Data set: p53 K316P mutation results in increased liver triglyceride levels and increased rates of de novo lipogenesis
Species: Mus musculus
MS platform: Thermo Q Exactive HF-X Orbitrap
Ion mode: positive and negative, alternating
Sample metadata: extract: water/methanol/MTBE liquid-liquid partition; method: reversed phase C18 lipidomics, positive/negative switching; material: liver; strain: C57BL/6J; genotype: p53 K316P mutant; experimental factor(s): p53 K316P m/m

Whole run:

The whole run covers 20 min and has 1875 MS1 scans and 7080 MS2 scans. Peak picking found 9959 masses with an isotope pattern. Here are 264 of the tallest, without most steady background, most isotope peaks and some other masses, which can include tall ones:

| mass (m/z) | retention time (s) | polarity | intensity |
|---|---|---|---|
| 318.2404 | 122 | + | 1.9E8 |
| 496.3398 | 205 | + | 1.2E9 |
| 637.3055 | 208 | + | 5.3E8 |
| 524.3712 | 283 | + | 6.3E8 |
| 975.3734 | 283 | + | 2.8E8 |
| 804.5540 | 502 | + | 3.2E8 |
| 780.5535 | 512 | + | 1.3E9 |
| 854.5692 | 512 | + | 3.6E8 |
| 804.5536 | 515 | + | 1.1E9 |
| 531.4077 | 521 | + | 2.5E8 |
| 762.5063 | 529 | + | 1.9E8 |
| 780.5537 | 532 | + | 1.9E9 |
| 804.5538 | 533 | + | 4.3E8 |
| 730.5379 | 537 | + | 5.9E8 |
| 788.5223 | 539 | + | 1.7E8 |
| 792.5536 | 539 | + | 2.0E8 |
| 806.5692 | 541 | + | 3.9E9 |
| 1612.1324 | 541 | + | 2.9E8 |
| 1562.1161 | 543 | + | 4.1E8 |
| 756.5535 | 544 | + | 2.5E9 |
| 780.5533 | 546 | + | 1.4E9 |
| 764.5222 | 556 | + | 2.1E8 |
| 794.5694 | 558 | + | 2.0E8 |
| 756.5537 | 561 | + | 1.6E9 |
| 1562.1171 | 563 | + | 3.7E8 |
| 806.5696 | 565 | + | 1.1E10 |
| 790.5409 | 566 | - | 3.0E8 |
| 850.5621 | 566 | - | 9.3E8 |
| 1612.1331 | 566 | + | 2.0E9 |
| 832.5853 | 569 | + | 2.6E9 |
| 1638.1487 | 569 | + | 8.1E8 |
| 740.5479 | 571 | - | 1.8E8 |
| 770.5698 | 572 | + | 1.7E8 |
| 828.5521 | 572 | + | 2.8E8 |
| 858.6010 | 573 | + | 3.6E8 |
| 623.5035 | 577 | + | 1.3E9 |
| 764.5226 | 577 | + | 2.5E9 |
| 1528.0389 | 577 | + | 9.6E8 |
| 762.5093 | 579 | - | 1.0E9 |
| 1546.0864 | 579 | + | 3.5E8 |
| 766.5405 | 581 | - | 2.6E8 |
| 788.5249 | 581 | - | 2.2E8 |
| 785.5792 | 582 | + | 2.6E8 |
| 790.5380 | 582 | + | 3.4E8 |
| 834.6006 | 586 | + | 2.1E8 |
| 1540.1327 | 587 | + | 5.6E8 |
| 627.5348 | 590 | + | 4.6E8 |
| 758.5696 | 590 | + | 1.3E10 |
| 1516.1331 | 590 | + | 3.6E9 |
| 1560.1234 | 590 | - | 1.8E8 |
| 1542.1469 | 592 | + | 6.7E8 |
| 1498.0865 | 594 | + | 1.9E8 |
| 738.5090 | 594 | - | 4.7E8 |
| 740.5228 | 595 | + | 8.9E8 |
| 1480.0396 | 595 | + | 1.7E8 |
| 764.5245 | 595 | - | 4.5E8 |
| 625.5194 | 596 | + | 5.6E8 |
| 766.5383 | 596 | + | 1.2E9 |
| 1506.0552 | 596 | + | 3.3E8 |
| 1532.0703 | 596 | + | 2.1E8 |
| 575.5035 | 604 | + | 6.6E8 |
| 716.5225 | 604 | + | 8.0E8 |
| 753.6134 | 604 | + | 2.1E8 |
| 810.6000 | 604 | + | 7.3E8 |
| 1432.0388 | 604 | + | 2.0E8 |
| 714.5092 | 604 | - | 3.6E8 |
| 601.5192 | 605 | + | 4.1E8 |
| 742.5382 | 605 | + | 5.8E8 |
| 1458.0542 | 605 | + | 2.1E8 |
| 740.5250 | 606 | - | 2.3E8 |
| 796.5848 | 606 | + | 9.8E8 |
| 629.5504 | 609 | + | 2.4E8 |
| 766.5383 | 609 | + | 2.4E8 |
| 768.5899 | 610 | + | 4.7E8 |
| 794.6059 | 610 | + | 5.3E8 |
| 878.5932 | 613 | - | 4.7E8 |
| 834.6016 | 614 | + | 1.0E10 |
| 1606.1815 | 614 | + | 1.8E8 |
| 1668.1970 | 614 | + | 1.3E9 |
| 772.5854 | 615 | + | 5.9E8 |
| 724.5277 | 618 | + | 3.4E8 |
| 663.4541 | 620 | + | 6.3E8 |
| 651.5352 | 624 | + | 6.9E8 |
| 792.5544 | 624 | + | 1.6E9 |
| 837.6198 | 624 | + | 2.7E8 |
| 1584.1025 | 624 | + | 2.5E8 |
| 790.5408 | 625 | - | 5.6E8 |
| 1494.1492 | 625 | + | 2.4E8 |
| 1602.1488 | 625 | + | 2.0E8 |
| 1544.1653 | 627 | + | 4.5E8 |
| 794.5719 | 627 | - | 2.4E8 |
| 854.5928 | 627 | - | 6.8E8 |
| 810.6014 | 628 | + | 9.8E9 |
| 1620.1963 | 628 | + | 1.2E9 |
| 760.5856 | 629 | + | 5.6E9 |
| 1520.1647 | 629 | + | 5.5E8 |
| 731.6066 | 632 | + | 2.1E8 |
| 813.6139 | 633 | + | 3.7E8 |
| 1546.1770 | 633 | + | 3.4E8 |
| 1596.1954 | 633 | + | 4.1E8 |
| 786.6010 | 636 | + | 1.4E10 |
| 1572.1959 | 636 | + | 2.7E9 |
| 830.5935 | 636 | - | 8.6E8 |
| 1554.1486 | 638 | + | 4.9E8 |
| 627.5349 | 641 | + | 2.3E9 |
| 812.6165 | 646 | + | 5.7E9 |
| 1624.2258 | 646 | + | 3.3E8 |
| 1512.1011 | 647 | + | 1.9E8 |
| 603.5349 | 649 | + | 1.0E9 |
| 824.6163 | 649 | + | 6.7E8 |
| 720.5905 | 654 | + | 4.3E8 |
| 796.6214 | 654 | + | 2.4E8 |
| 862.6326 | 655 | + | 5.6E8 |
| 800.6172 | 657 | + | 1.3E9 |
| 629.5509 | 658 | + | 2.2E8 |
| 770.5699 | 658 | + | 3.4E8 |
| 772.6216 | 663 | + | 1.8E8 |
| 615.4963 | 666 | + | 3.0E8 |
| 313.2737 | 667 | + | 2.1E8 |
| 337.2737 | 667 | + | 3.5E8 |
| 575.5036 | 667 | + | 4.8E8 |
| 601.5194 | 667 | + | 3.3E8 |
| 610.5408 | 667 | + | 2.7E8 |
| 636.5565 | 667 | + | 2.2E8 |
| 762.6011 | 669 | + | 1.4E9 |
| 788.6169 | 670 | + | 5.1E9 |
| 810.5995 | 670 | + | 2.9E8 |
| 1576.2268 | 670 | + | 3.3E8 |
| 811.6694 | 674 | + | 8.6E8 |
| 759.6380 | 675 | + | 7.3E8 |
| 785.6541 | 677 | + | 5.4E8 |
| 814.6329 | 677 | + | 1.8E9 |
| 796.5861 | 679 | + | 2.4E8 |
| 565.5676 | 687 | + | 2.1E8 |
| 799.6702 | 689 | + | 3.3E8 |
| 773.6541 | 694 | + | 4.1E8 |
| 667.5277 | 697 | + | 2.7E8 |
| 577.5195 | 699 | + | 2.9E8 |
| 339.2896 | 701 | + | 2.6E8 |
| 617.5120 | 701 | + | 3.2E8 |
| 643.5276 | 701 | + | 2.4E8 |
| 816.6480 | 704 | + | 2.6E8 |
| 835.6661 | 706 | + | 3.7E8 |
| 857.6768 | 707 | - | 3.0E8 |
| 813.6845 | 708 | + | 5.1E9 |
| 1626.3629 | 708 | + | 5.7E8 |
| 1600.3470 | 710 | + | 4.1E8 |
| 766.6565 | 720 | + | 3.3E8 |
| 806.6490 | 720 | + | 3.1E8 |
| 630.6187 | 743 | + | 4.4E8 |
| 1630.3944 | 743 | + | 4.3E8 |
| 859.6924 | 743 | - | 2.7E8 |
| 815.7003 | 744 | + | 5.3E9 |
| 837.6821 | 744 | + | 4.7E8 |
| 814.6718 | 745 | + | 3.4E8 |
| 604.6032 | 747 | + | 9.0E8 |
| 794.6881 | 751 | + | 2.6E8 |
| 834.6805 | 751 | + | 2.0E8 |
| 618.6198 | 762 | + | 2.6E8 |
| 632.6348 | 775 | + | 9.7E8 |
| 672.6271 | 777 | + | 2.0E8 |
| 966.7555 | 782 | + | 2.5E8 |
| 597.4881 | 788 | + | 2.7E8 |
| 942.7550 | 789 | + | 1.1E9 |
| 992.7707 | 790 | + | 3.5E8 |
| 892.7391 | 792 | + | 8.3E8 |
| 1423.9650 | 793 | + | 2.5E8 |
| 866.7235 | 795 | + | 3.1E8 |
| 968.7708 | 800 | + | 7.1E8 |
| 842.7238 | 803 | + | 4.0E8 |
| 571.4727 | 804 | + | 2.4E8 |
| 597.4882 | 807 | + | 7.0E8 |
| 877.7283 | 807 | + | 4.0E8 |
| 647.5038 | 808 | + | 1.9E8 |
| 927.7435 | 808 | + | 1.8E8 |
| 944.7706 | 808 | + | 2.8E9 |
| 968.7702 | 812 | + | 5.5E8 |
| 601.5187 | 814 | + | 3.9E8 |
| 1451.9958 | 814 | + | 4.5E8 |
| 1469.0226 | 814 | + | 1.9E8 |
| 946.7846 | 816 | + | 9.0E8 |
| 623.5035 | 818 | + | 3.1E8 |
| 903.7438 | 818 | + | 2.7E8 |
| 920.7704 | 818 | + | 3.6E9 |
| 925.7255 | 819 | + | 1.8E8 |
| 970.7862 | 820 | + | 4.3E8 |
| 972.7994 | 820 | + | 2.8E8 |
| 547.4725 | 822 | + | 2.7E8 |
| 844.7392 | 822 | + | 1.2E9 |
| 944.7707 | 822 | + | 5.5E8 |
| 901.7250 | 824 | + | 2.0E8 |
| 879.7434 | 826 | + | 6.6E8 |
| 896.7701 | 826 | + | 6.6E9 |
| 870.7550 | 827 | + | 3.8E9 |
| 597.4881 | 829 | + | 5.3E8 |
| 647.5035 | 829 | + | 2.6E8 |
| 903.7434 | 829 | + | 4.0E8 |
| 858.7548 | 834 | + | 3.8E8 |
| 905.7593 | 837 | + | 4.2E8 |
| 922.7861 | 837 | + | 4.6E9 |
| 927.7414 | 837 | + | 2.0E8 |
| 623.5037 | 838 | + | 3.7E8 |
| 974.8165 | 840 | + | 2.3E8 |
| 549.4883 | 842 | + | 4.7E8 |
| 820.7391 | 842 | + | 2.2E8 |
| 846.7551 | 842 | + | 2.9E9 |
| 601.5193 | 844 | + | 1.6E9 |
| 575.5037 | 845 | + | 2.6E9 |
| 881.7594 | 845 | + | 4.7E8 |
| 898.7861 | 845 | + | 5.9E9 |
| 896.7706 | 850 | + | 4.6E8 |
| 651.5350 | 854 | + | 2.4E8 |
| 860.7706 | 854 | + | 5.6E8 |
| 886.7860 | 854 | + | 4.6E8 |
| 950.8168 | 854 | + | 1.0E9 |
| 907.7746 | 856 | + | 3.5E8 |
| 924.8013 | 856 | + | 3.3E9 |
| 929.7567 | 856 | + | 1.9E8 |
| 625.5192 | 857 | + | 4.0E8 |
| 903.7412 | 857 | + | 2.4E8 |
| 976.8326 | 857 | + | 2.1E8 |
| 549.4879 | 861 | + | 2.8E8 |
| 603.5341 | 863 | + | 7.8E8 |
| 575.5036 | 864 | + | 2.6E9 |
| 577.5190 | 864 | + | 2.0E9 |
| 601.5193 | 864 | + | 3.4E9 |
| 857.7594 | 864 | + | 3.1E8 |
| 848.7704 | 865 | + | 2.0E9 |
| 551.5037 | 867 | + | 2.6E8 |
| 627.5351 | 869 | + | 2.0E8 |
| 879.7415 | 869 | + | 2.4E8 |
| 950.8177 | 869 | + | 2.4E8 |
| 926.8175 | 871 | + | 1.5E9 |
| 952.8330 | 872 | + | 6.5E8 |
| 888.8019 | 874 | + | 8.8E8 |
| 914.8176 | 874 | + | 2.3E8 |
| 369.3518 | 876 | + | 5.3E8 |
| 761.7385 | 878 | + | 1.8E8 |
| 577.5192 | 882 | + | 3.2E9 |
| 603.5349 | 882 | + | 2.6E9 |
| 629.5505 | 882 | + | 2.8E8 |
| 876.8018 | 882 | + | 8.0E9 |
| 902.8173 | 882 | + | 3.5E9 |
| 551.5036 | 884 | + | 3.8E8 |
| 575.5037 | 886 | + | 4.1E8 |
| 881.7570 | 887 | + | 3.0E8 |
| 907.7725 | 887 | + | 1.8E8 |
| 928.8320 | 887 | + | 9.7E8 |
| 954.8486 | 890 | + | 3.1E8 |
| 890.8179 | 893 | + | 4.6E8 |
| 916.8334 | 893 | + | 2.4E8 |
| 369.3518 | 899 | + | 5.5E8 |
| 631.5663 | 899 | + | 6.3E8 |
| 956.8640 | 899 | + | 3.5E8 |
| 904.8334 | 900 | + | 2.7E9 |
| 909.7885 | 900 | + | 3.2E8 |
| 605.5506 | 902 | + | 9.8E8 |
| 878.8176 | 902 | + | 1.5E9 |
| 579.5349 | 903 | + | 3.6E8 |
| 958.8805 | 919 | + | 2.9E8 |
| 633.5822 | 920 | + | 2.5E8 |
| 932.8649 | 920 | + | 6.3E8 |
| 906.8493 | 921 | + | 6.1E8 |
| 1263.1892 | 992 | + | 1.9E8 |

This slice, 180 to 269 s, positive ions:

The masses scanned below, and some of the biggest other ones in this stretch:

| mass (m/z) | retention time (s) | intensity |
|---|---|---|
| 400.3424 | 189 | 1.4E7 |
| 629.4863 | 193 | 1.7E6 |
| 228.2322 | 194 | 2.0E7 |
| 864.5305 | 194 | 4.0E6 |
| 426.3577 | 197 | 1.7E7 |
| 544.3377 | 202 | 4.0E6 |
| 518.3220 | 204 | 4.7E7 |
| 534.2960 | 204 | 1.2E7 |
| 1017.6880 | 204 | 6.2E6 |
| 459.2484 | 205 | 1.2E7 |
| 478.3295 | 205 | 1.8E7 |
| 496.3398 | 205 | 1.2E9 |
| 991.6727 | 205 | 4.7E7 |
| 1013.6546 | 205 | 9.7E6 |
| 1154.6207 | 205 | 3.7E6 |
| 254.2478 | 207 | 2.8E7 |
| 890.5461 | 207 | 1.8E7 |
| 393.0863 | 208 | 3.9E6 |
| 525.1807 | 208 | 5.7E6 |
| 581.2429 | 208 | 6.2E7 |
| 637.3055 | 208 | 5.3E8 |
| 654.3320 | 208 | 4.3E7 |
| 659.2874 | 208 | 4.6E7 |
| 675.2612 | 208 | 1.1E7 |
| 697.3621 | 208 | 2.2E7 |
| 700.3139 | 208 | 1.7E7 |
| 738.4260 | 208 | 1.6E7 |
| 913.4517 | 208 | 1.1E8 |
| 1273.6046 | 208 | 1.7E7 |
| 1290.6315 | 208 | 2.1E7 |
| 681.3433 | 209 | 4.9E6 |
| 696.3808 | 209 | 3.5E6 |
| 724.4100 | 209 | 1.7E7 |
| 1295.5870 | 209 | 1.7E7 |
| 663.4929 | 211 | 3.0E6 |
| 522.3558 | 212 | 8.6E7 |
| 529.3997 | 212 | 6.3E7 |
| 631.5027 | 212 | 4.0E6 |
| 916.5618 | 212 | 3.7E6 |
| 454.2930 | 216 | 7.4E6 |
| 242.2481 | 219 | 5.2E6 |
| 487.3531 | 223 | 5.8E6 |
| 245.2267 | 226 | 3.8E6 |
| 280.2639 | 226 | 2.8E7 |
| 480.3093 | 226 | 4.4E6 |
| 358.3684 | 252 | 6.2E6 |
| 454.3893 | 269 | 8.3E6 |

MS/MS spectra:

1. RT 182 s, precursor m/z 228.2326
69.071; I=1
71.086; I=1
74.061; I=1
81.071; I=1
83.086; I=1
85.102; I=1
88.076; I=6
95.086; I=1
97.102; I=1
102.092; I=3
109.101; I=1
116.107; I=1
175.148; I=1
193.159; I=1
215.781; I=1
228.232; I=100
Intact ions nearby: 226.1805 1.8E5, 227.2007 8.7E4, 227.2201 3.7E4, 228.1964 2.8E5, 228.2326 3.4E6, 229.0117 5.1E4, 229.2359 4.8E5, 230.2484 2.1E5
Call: [M+H]+ of C14H29NO; probably Tetradecanamide, CCCCCCCCCCCCCC(N)=O or a near isomer. Estimated probability 0.88. Class: Fatty Acyls.
Peaks:
- 228.232 C14H30NO+ precursor
- 116.107 C6H14NO+
- 109.101 C8H13+
- 102.092 C5H12NO+
- 97.102 C7H13+
- 95.086 C7H11+
- 88.076 C4H10NO+
- 85.102 C6H13+
- 83.086 C6H11+
- 81.071 C6H9+
- 74.061 C3H8NO+
- 71.086 C5H11+
- 69.071 C5H9+

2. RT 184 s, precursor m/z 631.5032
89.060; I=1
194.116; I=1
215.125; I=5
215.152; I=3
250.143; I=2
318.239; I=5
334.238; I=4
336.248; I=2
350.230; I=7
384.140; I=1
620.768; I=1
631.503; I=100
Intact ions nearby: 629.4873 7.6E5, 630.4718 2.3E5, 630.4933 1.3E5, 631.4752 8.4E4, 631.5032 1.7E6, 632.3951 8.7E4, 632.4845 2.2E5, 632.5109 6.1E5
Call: Tentative composition C36H68N2NaO5+. Estimated probability 0.70.
Peaks:
- 631.503 C36H68N2NaO5+ precursor
- 350.230 C18H33NNaO4+
- 250.143 C12H21NNaO3+
- 215.152 C12H20N2Na+
- 215.125 C9H20NaO4+
- 194.116 C9H17NNaO2+

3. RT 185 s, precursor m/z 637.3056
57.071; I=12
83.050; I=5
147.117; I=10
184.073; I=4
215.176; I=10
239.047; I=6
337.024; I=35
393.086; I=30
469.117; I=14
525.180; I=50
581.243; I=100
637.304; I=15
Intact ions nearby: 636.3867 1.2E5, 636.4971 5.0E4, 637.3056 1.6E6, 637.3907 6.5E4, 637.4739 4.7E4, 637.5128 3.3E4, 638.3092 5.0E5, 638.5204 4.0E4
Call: Tentative composition C33H51O8P2+. Estimated probability 0.77. Class: Organic phosphoric acids and derivatives.
Peaks:
- 637.304 C33H51O8P2+ precursor
- 581.243 C29H43O8P2+
- 525.180 C25H35O8P2+
- 393.086 C15H23O8P2+
- 337.024 C11H15O8P2+
- 239.047 C11H12O4P+
- 147.117 C11H15+
- 83.050 C5H7O+
- 57.071 C4H9+

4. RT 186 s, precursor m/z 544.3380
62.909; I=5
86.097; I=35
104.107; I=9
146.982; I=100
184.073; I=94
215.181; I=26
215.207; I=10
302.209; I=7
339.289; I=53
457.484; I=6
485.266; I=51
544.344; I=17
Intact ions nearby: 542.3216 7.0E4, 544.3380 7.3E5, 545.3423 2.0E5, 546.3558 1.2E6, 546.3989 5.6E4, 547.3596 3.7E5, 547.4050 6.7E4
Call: Tentative composition C26H52NNaO7P+. Estimated probability 0.81. Class: Glycerophospholipids.
Peaks:
- 544.344 C26H52NNaO7P+ precursor
- 485.266 C23H43NaO7P+
- 339.289 C19H40NaO3+
- 146.982 C2H5NaO4P+
- 104.107 C5H14NO+
- 86.097 C5H12N+

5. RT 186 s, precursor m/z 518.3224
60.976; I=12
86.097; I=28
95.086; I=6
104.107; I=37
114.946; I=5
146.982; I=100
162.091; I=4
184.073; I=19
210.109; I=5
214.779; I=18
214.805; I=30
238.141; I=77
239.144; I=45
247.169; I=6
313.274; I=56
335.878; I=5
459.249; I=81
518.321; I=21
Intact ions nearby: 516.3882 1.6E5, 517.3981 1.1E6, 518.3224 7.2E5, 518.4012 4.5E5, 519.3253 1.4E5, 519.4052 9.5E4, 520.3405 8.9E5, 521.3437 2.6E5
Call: Likely formula C24H50NO7P ([M+Na]+, ion C24H50NNaO7P+). Estimated probability 0.98. Class: Glycerophospholipids.
Peaks:
- 518.321 C24H50NNaO7P+ precursor
- 459.249 C21H41NaO7P+
- 313.274 C19H37O3+
- 239.144 C17H19O+
- 238.141 C11H21NNaO3+
- 146.982 C2H5NaO4P+
- 104.107 C5H14NO+
- 95.086 C7H11+
- 86.097 C5H12N+

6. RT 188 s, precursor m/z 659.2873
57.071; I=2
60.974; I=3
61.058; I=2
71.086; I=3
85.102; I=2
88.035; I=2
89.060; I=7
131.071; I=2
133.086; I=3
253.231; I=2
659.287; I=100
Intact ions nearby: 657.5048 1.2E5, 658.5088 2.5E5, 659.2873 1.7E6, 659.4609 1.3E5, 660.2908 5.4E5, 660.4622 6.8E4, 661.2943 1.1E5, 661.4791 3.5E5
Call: Appears at about the same time as scan 3, and together they fit one molecule, C33H50O8P2, as [M+H]+ there and [M+Na]+ here. [M+Na]+ of C33H50O8P2; best candidate, uncertain: CC(C)(C)c1ccc(OP2(=O)OCC3(CO2)COP(=O)(Oc2ccc(C(C)(C)C)cc2C(C)(C)C)OC3)c(C(C)(C)C)c1. Another ion of the same compound would help confirm this. Estimated probability 0.60.
Peaks:
- 659.287 C33H50NaO8P2+ precursor
- 131.071 C6H11O3+
- 85.102 C6H13+
- 71.086 C5H11+
- 57.071 C4H9+

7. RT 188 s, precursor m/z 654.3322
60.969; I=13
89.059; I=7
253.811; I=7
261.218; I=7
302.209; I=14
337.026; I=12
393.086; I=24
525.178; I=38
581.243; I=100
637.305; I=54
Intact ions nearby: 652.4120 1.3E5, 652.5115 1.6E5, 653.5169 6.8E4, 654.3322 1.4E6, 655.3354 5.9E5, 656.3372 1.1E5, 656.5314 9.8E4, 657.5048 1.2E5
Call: Elutes with scan 6, and the two masses fit one molecule, C33H50O8P2, as [M+Na]+ there and [M+NH4]+ here. [M+NH4]+ of C33H50O8P2; best candidate, uncertain: CC(C)(C)c1ccc(OP2(=O)OCC3(CO2)COP(=O)(Oc2ccc(C(C)(C)C)cc2C(C)(C)C)OC3)c(C(C)(C)C)c1. Estimated probability 0.63.
Chance of each structure for C33H50O8P2 [M+NH4]+:
- 63% CC(C)(C)c1ccc(OP2(=O)OCC3(CO2)COP(=O)(Oc2ccc(C(C)(C)C)cc2C(C)(C)C)OC3)c(C(C)(C)C)c1
- 37% other
Peaks:
- 581.243 C29H43O8P2+
- 393.086 C15H23O8P2+
- 337.026 C11H15O8P2+

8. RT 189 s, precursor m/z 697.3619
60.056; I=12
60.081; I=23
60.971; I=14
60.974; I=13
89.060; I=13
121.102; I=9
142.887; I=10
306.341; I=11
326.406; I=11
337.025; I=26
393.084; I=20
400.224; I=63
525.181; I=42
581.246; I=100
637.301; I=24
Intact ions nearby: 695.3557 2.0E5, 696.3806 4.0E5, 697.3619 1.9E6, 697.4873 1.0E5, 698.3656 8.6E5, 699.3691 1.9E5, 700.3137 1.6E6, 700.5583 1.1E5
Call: By mass alone: 121.102 C9H13+, 89.060 C4H9O2+, 60.081 C3H10N+.

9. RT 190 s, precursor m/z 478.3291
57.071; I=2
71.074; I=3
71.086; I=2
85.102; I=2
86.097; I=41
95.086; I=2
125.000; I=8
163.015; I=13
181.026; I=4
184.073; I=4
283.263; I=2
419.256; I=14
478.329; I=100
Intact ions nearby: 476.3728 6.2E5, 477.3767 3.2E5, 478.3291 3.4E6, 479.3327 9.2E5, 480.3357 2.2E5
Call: Probably LPC 16:0, C24H50NO7P, as [M+H-H2O]+. Estimated probability 0.82.
Peaks:
- 478.329 C24H49NO6P+ precursor
- 419.256 C21H40O6P+
- 283.263 C18H35O2+
- 184.073 C5H15NO4P+
- 181.026 C5H10O5P+
- 163.015 C5H8O4P+
- 125.000 C2H6O4P+
- 95.086 C7H11+
- 86.097 C5H12N+
- 71.086 C5H11+
- 57.071 C4H9+

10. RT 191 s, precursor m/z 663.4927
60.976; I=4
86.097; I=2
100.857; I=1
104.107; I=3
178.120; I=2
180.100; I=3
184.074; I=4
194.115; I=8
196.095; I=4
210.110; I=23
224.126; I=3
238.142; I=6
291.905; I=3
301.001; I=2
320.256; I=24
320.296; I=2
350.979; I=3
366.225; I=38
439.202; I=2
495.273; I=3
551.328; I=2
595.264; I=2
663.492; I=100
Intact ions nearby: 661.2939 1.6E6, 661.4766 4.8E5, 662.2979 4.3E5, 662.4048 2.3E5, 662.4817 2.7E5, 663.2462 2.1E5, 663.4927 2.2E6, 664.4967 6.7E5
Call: Tentative formulas, best first: C36H68N2NaO7+, score 0.13. By mass alone: 104.107 C5H14NO+, 86.097 C5H12N+.

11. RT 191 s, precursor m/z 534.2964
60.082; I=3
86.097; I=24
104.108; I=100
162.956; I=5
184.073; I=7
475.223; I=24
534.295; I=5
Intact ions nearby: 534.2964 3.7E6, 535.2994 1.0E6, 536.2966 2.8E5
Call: Appears at about the same time as scan 5, and together they fit one molecule, C24H50NO7P, as [M+Na]+ there and [M+K]+ here. Probably LPC 16:0, C24H50NO7P, as [M+K]+. Estimated probability 0.82.
Peaks:
- 534.295 C24H50KNO7P+ precursor
- 475.223 C21H41KO7P+
- 162.956 C2H5KO4P+
- 104.108 C5H14NO+
- 86.097 C5H12N+

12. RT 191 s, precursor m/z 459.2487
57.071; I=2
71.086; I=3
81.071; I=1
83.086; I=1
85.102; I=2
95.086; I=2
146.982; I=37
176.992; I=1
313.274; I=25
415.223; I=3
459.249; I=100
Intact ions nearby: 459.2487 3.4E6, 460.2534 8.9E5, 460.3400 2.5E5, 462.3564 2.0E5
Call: Tentative composition C21H41NaO7P+. Estimated probability 0.59. Class: Glycerophospholipids.
Chance of each structure for C21H41O7P [M+Na]+:
- 12% CCCCCCCCCCCCCCCC(=O)OCC(O)COP1(=O)OCCO1 (in silico)
- 88% other
Peaks:
- 459.249 C21H41NaO7P+ precursor
- 415.223 C19H37NaO6P+
- 313.274 C19H37O3+
- 146.982 C2H5NaO4P+
- 95.086 C7H11+
- 85.102 C6H13+
- 71.086 C5H11+
- 57.071 C4H9+

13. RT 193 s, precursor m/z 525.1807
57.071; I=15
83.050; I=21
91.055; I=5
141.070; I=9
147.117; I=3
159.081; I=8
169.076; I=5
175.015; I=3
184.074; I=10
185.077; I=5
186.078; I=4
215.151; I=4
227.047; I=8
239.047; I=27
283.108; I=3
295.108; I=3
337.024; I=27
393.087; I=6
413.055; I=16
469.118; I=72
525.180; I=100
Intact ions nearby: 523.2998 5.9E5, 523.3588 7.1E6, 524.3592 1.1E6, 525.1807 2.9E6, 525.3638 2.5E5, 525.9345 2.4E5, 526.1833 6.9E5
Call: Comes out with scan 3, whose fragments include this mass, so it may be a piece formed before the scan. From this scan alone: Likely formula C25H34O8P2 ([M+H]+, ion C25H35O8P2+). Estimated probability 0.80.
Chance of each structure for C25H34O8P2 [M+H]+:
- 9% CC(C)(C)c1ccc(OP2(=O)OCC3(CO2)COP(=O)(Oc2ccc(C(C)(C)C)cc2)OC3)cc1 (in silico)
- 4% CC(C)(C)c1ccccc1OP1(=O)OCC2(CO1)COP(=O)(Oc1ccccc1C(C)(C)C)OC2 (in silico)
- 87% other
Peaks:
- 525.180 C25H35O8P2+ precursor
- 469.118 C21H27O8P2+
- 413.055 C17H19O8P2+
- 393.087 C15H23O8P2+
- 337.024 C11H15O8P2+
- 239.047 C11H12O4P+
- 227.047 C10H12O4P+
- 159.081 C11H11O+
- 141.070 C11H9+
- 91.055 C7H7+
- 83.050 C5H7O+
- 57.071 C4H9+

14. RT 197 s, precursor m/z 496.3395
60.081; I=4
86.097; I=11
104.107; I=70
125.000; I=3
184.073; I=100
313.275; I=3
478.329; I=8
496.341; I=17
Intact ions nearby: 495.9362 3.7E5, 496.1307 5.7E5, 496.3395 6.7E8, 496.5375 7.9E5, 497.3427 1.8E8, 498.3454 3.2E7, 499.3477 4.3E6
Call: Appears at about the same time as scan 9, and the two masses fit one molecule, C24H50NO7P, as [M+H-H2O]+ there and [M+H]+ here. Fragments are those of a lysophosphatidylcholine. Mass fits LPC 16:0, C24H50NO7P, as [M+H]+.
Peaks:
- 496.341 C24H51NO7P+ precursor
- 184.073 C5H15NO4P+
- 104.107 C5H14NO+
- 86.097 C5H12N+

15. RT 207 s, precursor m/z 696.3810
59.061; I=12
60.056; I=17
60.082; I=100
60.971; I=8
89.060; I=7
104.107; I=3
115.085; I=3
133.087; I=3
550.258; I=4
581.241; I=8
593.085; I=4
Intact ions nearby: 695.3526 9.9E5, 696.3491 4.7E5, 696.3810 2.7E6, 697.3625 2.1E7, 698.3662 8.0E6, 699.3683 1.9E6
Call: By mass alone: 89.060 C4H9O2+, 60.082 C3H10N+, 59.061 C2H7N2+.

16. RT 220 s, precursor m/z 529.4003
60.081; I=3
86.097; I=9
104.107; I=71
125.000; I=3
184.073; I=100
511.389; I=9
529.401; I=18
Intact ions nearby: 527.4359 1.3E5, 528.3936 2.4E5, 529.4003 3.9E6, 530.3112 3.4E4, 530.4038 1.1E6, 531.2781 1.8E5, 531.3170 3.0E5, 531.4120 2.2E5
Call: Tentative formulas, best first: C32H53N2O4+, score 0.83; C25H58N2O7P+, score 0.15. If C32H53N2O4+: assigned product ions: 511.389 C32H51N2O3+, 104.107 C5H14NO+, 86.097 C5H12N+.

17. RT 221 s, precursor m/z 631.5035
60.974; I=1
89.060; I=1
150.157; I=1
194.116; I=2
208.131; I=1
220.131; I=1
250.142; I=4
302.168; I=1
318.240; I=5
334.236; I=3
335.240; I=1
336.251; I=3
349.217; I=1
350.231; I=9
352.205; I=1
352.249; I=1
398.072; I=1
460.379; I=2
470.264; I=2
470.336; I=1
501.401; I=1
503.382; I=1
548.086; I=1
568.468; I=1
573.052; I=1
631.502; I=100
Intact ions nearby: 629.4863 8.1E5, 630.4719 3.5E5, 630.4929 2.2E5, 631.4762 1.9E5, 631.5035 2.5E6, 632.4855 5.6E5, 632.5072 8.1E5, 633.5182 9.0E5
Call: Tentative composition C36H68N2NaO5+. Estimated probability 0.70.
Peaks:
- 631.502 C36H68N2NaO5+ precursor
- 503.382 C28H52N2NaO4+
- 350.231 C18H33NNaO4+
- 336.251 C18H35NNaO3+
- 334.236 C18H33NNaO3+
- 318.240 C18H33NNaO2+
- 250.142 C12H21NNaO3+
- 220.131 C11H19NNaO2+
- 208.131 C10H19NNaO2+
- 194.116 C9H17NNaO2+

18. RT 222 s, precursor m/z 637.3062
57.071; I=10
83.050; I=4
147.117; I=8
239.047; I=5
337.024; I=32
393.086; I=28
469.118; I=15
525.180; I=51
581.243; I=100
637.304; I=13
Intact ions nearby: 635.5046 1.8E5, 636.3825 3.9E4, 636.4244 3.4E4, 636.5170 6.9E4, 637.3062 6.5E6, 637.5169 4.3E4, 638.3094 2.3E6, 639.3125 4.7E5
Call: This mass peaks at the same time as that of scan 6, and the two masses fit one molecule, C33H50O8P2, as [M+Na]+ there and [M+H]+ here. [M+H]+ of C33H50O8P2; best candidate, uncertain: CC(C)(C)c1ccc(OP2(=O)OCC3(CO2)COP(=O)(Oc2ccc(C(C)(C)C)cc2C(C)(C)C)OC3)c(C(C)(C)C)c1. Estimated probability 0.65. Class: Organic phosphoric acids and derivatives.
Chance of each structure for C33H50O8P2 [M+H]+:
- 65% CC(C)(C)c1ccc(OP2(=O)OCC3(CO2)COP(=O)(Oc2ccc(C(C)(C)C)cc2C(C)(C)C)OC3)c(C(C)(C)C)c1
- 35% other
Peaks:
- 637.304 C33H51O8P2+ precursor
- 581.243 C29H43O8P2+
- 525.180 C25H35O8P2+
- 469.118 C21H27O8P2+
- 337.024 C11H15O8P2+
- 239.047 C11H12O4P+
- 147.117 C11H15+
- 83.050 C5H7O+
- 57.071 C4H9+

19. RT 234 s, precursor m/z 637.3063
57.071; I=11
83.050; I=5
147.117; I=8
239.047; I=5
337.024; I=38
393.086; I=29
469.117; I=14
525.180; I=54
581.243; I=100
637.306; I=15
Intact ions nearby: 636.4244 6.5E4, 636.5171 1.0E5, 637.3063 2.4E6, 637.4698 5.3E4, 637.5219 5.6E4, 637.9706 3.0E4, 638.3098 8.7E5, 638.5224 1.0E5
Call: This mass peaks at the same time as that of scan 6, and the two masses fit one molecule, C33H50O8P2, as [M+Na]+ there and [M+H]+ here. [M+H]+ of C33H50O8P2; best candidate, uncertain: CC(C)(C)c1ccc(OP2(=O)OCC3(CO2)COP(=O)(Oc2ccc(C(C)(C)C)cc2C(C)(C)C)OC3)c(C(C)(C)C)c1. Estimated probability 0.65. Class: Organic phosphoric acids and derivatives.
Chance of each structure for C33H50O8P2 [M+H]+:
- 65% CC(C)(C)c1ccc(OP2(=O)OCC3(CO2)COP(=O)(Oc2ccc(C(C)(C)C)cc2C(C)(C)C)OC3)c(C(C)(C)C)c1
- 35% other
Peaks:
- 637.306 C33H51O8P2+ precursor
- 581.243 C29H43O8P2+
- 525.180 C25H35O8P2+
- 393.086 C15H23O8P2+
- 337.024 C11H15O8P2+
- 239.047 C11H12O4P+
- 147.117 C11H15+
- 83.050 C5H7O+
- 57.071 C4H9+

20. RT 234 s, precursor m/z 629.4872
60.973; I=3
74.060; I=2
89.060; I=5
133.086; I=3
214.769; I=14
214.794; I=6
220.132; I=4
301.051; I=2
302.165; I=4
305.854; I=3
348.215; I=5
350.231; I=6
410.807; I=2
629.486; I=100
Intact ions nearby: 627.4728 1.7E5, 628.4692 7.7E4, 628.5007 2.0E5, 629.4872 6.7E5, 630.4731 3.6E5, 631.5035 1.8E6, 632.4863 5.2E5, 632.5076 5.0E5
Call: By mass alone: 89.060 C4H9O2+, 74.060 C3H8NO+. Possible markers: 89.060 (polyethylene glycol unit).

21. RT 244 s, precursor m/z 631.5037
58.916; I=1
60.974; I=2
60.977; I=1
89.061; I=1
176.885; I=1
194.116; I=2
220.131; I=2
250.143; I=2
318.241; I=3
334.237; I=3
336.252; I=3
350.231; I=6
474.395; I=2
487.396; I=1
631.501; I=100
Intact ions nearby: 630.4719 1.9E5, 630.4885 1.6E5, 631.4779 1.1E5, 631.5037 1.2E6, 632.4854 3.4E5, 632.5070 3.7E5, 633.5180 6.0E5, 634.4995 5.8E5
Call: Tentative composition C36H68N2NaO5+. Estimated probability 0.70.
Peaks:
- 631.501 C36H68N2NaO5+ precursor
- 350.231 C18H33NNaO4+
- 336.252 C18H35NNaO3+
- 334.237 C18H33NNaO3+
- 318.241 C18H33NNaO2+
- 250.143 C12H21NNaO3+
- 220.131 C11H19NNaO2+
- 194.116 C9H17NNaO2+

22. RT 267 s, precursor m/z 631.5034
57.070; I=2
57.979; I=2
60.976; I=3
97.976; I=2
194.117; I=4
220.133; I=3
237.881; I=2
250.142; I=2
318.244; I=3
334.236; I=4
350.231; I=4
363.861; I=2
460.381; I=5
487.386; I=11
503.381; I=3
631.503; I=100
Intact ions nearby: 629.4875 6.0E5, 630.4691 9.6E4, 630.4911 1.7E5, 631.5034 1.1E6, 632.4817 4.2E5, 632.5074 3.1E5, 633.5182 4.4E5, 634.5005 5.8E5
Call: Tentative composition C36H68N2NaO5+. A better scan would help confirm this.

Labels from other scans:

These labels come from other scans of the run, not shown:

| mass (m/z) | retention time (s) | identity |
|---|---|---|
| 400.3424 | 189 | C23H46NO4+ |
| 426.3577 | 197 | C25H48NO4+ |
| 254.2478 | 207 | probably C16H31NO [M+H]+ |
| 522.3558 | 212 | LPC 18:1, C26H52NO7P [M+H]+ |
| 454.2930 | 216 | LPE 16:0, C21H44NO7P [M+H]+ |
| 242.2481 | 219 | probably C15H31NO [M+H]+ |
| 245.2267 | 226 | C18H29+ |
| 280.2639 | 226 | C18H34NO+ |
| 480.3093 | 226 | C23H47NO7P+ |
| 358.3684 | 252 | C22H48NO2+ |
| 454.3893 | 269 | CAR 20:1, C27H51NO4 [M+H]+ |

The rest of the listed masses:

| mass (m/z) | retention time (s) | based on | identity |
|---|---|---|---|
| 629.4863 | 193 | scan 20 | unknown |
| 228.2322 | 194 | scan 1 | likely Tetradecanamide or an isomer, C14H29NO [M+H]+, usually a lab contaminant |
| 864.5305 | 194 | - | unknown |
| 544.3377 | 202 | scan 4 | tentatively C26H52NNaO7P+ |
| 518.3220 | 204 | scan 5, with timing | probably [M+Na]+ of the molecule that gives 496.3398 (LPC 16:0) |
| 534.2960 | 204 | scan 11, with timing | probably [M+K]+ of the molecule that gives 496.3398 (LPC 16:0) |
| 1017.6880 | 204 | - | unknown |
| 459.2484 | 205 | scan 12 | tentatively C21H41NaO7P+ |
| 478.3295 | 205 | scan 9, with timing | probably [M+H-H2O]+ of the molecule that gives 496.3398 (LPC 16:0) |
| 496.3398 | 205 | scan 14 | LPC 16:0, C24H50NO7P [M+H]+ |
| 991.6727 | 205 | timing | probably [2M+H]+ of the molecule that gives 496.3398 (LPC 16:0) |
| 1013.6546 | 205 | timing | probably [2M+Na]+ of the molecule that gives 496.3398 (LPC 16:0) |
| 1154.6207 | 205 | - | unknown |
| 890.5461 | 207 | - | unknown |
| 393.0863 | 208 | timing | probably an in-source fragment of the molecule that gives 637.3055 (C33H50O8P2), usually a lab contaminant |
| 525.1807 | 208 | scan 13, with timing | C25H35O8P2+, probably an in-source fragment of the molecule that gives 637.3055 (C33H50O8P2), usually a lab contaminant |
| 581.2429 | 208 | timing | probably an in-source fragment of the molecule that gives 637.3055 (C33H50O8P2), usually a lab contaminant |
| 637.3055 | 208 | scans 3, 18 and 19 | tentatively CC(C)(C)c1ccc(OP2(=O)OCC3(CO2)COP(=O)(Oc2ccc(C(C)(C)C)cc2C(C)(C)C)OC3)c(C(C)(C)C)c1, C33H50O8P2 [M+H]+, usually a lab contaminant |
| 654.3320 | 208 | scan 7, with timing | probably [M+NH4]+ of the molecule that gives 637.3055 (C33H50O8P2), usually a lab contaminant |
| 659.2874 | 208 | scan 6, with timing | probably [M+Na]+ of the molecule that gives 637.3055 (C33H50O8P2), usually a lab contaminant |
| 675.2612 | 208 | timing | probably [M+K]+ of the molecule that gives 637.3055 (C33H50O8P2), usually a lab contaminant |
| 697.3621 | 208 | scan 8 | unknown |
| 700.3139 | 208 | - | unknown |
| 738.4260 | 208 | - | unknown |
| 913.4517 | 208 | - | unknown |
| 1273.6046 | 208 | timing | probably [2M+H]+ of the molecule that gives 637.3055 (C33H50O8P2), usually a lab contaminant |
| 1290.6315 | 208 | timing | probably [2M+NH4]+ of the molecule that gives 637.3055 (C33H50O8P2), usually a lab contaminant |
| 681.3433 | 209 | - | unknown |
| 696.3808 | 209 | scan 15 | unknown |
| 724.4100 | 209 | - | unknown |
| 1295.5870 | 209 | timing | probably [2M+Na]+ of the molecule that gives 637.3055 (C33H50O8P2), usually a lab contaminant |
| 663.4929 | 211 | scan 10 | unknown |
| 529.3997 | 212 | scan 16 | unknown |
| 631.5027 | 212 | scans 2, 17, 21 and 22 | tentatively C36H68N2NaO5+ |
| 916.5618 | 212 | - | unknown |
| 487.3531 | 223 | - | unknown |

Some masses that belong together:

- At 205 s, 6 masses probably come from one molecule, LPC 16:0 (C24H50NO7P): 496.3398 [M+H]+, 518.3220 [M+Na]+, 534.2960 [M+K]+, 478.3295 [M+H-H2O]+, 991.6727 [2M+H]+ and 1013.6546 [2M+Na]+.
- At 208 s, 10 masses probably come from one molecule, tentatively CC(C)(C)c1ccc(OP2(=O)OCC3(CO2)COP(=O)(Oc2ccc(C(C)(C)C)cc2C(C)(C)C)OC3)c(C(C)(C)C)c1 (C33H50O8P2), usually a lab contaminant: 637.3055 [M+H]+, 659.2874 [M+Na]+, 654.3320 [M+NH4]+, 675.2612 [M+K]+, 1273.6046 [2M+H]+, 1295.5870 [2M+Na]+, 1290.6315 [2M+NH4]+, 393.0863 fragment, 525.1807 fragment and 581.2429 fragment.